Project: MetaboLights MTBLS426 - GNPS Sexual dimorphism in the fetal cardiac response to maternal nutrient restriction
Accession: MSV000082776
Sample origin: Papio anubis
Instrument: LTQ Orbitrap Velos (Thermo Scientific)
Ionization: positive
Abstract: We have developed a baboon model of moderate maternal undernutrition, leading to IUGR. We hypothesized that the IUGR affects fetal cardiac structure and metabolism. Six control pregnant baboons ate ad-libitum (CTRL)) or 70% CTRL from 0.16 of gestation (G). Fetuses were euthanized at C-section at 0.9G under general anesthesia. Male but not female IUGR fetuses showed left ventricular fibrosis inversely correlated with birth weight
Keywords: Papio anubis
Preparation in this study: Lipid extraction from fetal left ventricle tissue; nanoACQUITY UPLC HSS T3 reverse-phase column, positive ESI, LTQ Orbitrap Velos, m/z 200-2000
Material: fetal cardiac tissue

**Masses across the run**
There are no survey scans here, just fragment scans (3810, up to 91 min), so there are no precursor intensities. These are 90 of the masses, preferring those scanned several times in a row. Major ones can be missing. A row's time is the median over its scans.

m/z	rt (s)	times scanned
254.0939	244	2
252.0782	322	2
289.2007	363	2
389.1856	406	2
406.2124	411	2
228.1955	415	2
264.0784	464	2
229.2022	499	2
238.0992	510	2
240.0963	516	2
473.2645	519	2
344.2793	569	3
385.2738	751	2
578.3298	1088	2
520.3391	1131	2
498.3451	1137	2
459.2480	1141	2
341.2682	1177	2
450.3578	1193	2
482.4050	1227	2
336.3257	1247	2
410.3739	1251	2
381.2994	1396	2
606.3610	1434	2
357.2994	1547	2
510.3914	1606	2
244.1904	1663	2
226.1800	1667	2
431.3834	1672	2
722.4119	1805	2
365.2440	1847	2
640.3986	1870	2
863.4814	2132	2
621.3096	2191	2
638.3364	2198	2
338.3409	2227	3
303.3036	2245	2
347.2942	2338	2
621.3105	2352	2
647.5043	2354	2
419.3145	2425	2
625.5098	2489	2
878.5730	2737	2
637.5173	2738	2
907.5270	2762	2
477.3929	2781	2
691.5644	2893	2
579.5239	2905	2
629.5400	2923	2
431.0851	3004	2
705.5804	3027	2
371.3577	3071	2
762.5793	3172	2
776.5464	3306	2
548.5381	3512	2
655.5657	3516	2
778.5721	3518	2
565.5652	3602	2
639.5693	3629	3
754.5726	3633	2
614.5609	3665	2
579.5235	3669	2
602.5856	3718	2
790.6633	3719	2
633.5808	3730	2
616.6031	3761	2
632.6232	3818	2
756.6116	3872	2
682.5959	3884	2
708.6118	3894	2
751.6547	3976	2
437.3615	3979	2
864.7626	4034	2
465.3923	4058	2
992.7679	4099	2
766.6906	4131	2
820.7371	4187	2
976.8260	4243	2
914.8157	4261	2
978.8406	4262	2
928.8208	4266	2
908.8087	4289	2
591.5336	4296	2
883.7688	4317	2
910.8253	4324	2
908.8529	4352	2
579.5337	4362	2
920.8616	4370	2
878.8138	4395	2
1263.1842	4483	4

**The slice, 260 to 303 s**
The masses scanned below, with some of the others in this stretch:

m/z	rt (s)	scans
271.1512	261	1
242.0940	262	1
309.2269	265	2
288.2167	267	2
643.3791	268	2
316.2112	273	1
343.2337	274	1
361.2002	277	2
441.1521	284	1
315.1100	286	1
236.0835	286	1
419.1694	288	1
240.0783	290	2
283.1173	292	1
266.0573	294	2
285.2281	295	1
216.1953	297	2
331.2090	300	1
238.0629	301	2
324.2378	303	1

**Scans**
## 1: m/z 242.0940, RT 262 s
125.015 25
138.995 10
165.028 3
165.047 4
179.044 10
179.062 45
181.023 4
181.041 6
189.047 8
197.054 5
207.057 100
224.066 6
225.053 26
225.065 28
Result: Ion C12H17ClNO2+, likely [M+NH4]+ of C12H13ClO2; structure open. (p = 0.97).
Possible structures for C12H13ClO2 [M+NH4]+ (probability):
- 2-(2-chlorophenyl)-2-hydroxycyclohexan-1-one, O=C1CCCCC1(O)c1ccccc1Cl (0.17)
- other (0.83)
Annotated peaks:
- 125.015 C7H6Cl+
- 138.995 C7H4ClO+
- 179.062 C11H12Cl+ loss of CH5NO2
- 181.041 C10H10ClO+ loss of C2H7NO
- 189.047 C12H10Cl+ loss of 2 H2O + NH3
- 207.057 C12H12ClO+ loss of H2O + NH3

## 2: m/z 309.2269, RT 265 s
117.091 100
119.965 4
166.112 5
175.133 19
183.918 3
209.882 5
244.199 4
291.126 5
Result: Ion C15H33O6+, likely [M+H]+ of C15H32O6; structure open. (p = 0.96). Likely class: Organooxygen compounds.
Possible structures for C15H32O6 [M+H]+ (probability):
- PPG (5), CC(O)COC(C)COC(C)COC(C)COC(C)CO (0.19)
- OCCCOCCCOCCCOCCCOCCCO (0.10)
- CC(O)COCC(C)OC(C)COCC(C)OC(C)CO (0.08)
- CC(O)COC(C)COCC(C)OCC(C)OCC(C)O (0.05)
- CC(O)COCC(C)OCC(C)OCC(C)OCC(C)O (in silico) (0.03)
- other (0.55)
Annotated peaks:
- 117.091 C6H13O2+
- 175.133 C9H19O3+

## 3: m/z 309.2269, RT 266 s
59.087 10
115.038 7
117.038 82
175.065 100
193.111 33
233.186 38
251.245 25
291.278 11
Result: The ion is C15H33O6+. A better scan would help confirm this. Much of the strong signal is not assigned to this ion.

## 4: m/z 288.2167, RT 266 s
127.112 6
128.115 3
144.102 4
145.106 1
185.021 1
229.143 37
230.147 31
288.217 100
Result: The ion is C15H30NO4+. (p = 0.95). Likely class: Fatty Acyls.
Annotated peaks:
- 127.112 C8H15O+
- 144.102 C7H14NO2+
- 229.143 C12H21O4+ loss of C3H9N
- 288.217 C15H30NO4+ (precursor)

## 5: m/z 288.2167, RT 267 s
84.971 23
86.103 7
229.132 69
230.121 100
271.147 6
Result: The ion is C15H30NO4+. A better scan would help confirm this. Much of the strong signal is not assigned to this ion.

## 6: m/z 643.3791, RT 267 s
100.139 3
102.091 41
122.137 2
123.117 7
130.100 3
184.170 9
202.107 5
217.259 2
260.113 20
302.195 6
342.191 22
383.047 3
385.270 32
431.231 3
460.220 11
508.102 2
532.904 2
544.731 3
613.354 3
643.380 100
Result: Formula candidates: C32H55N2O11+ 0.17. Low-mass fragments fit 123.117 C9H15+.

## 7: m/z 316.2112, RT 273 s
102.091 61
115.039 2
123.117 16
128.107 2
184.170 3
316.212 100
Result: Ion C16H30NO5+, likely [M+H]+ of C16H29NO5; structure open. (p = 0.90). Likely class: Fatty Acyls.
Possible structures for C16H29NO5 [M+H]+ (probability):
- COC(=O)CCC(=O)OCCN1C(C)(C)CC(O)CC1(C)C (0.11)
- CC1(C)CC(OC(=O)CCCC(=O)O)CC(C)(C)N1CCO (in silico) (0.03)
- COC(=O)CCC(=O)OC1CC(C)(C)N(CCO)C(C)(C)C1 (in silico) (0.03)
- other (0.83)
Annotated peaks:
- 102.091 C5H12NO+
- 123.117 C9H15+
- 128.107 C7H14NO+
- 184.170 C11H22NO+
- 316.212 C16H30NO5+ (precursor)

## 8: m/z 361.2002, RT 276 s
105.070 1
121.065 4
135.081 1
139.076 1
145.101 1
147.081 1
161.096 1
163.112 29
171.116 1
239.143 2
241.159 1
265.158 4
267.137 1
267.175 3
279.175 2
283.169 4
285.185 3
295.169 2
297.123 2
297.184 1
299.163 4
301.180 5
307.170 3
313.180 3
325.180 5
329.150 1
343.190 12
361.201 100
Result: Level 2: Cortisone | C21H28O5 | [M+H]+ | C1(=O)C=C2CCC3C(C(=O)CC4(C)C3CCC4(O)C(=O)CO)C2(C)CC1. (Steroids and steroid derivatives).
Annotated peaks:
- 105.070 C8H9+
- 121.065 C8H9O+
- 135.081 C9H11O+
- 139.076 C8H11O2+
- 145.101 C11H13+
- 147.081 C10H11O+
- 161.096 C11H13O+
- 163.112 C11H15O+
- 239.143 C17H19O+
- 241.159 C17H21O+
- 265.158 C19H21O+
- 267.175 C19H23O+ loss of C2H6O4
- 279.175 C20H23O+
- 283.169 C19H23O2+ loss of C2H6O3
- 285.185 C19H25O2+ loss of C2H4O3
- 295.169 C20H23O2+
- 297.184 C20H25O2+ loss of CH2O2 + H2O
- 299.163 C19H23O3+ loss of C2H6O2
- 301.180 C19H25O3+ (piece *C1(O)CCC2C3CCC4=CC(=O)CCC4(C)C3C(=O)CC21C)
- 307.170 C21H23O2+ loss of 3 H2O
- 313.180 C20H25O3+ loss of CH4O2
- 325.180 C21H25O3+ loss of 2 H2O
- 343.190 C21H27O4+ loss of H2O
- 361.201 C21H29O5+ (precursor)

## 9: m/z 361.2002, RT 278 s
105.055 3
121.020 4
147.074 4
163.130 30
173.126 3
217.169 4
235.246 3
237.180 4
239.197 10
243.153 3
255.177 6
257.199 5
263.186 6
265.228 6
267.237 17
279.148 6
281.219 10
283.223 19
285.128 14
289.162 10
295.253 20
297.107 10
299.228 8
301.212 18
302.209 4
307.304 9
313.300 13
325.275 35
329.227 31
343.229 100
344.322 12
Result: Tentative composition C21H29O5+. Much of the strong signal is not assigned to this ion.

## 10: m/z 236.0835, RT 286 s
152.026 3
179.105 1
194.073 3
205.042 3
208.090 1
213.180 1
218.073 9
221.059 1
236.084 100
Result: Tentative composition C13H15ClNO+. (p = 0.80).
Possible structures (probability):
- Cyclohexanone, 2-(2-chlorophenyl)-6-hydroxy-2-(methylamino), CNC1(c2ccccc2Cl)CCCC(O)C1=O as [M+H-H2O]+ (0.08)
- CN=C(c1ccccc1Cl)C1(O)CC=CC1 as [M+H]+ (in silico) (0.03)
- other (0.89)
Annotated peaks:
- 152.026 C8H7ClN+ loss of C5H8O
- 194.073 C11H13ClN+ loss of C2H2O
- 205.042 C12H10ClO+ loss of CH5N
- 218.073 C13H13ClN+ loss of H2O
- 236.084 C13H15ClNO+ (precursor)

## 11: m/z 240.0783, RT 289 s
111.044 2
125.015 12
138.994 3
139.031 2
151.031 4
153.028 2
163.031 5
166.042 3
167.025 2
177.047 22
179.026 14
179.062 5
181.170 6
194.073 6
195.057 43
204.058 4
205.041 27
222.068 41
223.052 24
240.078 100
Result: Ion C12H15ClNO2+, likely [M+H]+ of C12H14ClNO2; structure open. (p = 0.99). Likely class: Benzene and substituted derivatives.
Possible structures for C12H14ClNO2 [M+H]+ (probability):
- Hydroxynorketamine, NC1(c2ccccc2Cl)CCCC(O)C1=O (0.42)
- 2-amino-2-(2-chlorophenyl)-5-hydroxycyclohexan-1-one, NC1(c2ccccc2Cl)CCC(O)CC1=O (0.05)
- other (0.53)
Annotated peaks:
- 111.044 C6H7O2+
- 125.015 C7H6Cl+
- 138.994 C7H4ClO+
- 139.031 C8H8Cl+
- 151.031 C9H8Cl+ loss of C3H7NO2
- 163.031 C10H8Cl+ loss of C2H7NO2
- 166.042 C9H9ClN+ loss of C3H6O2
- 167.025 C9H8ClO+ loss of C3H7NO
- 177.047 C11H10Cl+ loss of CH5NO2
- 179.026 C10H8ClO+ loss of C2H7NO
- 179.062 C11H12Cl+ loss of CH3NO2
- 194.073 C11H13ClN+ loss of CH2O2
- 195.057 C11H12ClO+ loss of CH3NO
- 204.058 C12H11ClN+ loss of 2 H2O
- 205.041 C12H10ClO+ loss of H2O + NH3
- 222.068 C12H13ClNO+ loss of H2O
- 223.052 C12H12ClO2+ loss of NH3
- 240.078 C12H15ClNO2+ (precursor)

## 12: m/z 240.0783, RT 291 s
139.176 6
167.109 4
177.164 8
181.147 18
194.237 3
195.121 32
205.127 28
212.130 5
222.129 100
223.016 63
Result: The ion is C12H15ClNO2+. A better scan would help confirm this. Much of the strong signal is not assigned to this ion.

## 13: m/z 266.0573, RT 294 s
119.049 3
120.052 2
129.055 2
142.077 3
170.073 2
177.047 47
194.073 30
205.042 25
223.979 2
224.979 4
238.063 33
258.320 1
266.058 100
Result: Formula candidates: C13H13ClNO3+ 0.46. Mass differences fit CO to 238.063.

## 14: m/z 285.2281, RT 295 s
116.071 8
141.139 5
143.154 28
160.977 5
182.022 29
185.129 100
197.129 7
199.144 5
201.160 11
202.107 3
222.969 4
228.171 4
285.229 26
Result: Formula candidates: C14H29N4O2+ 0.18. Low-mass fragments fit 143.154 C8H19N2+, 141.139 C8H17N2+, 116.071 C5H10NO2+.

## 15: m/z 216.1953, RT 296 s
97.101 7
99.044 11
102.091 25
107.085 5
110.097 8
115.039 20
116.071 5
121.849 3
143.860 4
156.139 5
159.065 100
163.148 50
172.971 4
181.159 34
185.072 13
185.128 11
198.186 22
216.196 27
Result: The ion is C12H26NO2+.

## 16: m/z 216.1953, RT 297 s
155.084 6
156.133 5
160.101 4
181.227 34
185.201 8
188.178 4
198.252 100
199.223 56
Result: Tentative composition C12H26NO2+. Much of the strong signal is not assigned to this ion.

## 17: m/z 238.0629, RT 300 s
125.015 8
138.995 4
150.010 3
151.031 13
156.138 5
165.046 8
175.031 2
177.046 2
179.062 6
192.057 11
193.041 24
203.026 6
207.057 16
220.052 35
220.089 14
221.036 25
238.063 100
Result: The ion is C12H13ClNO2+. (p = 0.99).
Annotated peaks:
- 125.015 C7H6Cl+
- 138.995 C7H4ClO+ loss of C5H9NO
- 150.010 C8H5ClN+ loss of C4H8O2
- 151.031 C9H8Cl+ loss of C3H5NO2
- 165.046 C10H10Cl+ loss of C2H3NO2
- 175.031 C11H8Cl+ loss of CH5NO2
- 177.046 C11H10Cl+ loss of CH3NO2
- 179.062 C11H12Cl+ loss of CHNO2
- 192.057 C11H11ClN+ loss of CH2O2
- 193.041 C11H10ClO+ loss of CH3NO
- 203.026 C12H8ClO+ loss of H2O + NH3
- 220.052 C12H11ClNO+ loss of H2O
- 221.036 C12H10ClO2+ loss of NH3
- 238.063 C12H13ClNO2+ (precursor)

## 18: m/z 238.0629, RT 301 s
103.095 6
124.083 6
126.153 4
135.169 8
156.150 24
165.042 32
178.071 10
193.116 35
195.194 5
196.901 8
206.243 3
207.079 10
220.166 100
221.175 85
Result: The ion is C12H13ClNO2+. A better scan would help confirm this. Much of the strong signal is not assigned to this ion.

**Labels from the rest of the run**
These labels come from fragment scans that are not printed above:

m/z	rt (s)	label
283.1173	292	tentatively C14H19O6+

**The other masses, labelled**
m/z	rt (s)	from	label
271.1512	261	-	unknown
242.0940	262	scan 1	probably C12H13ClO2 [M+NH4]+
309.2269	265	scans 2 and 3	probably C15H32O6 [M+H]+
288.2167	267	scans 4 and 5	C15H30NO4+
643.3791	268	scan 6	unknown
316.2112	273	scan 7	probably C16H29NO5 [M+H]+
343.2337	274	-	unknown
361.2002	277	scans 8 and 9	putatively Cortisone, C21H28O5 [M+H]+
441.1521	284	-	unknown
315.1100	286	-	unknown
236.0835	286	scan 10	tentatively C13H15ClNO+
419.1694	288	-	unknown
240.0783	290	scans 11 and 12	probably C12H14ClNO2 [M+H]+
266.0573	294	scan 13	unknown
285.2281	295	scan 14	unknown
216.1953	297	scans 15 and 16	probably C12H26NO2+
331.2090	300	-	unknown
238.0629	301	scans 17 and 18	C12H13ClNO2+
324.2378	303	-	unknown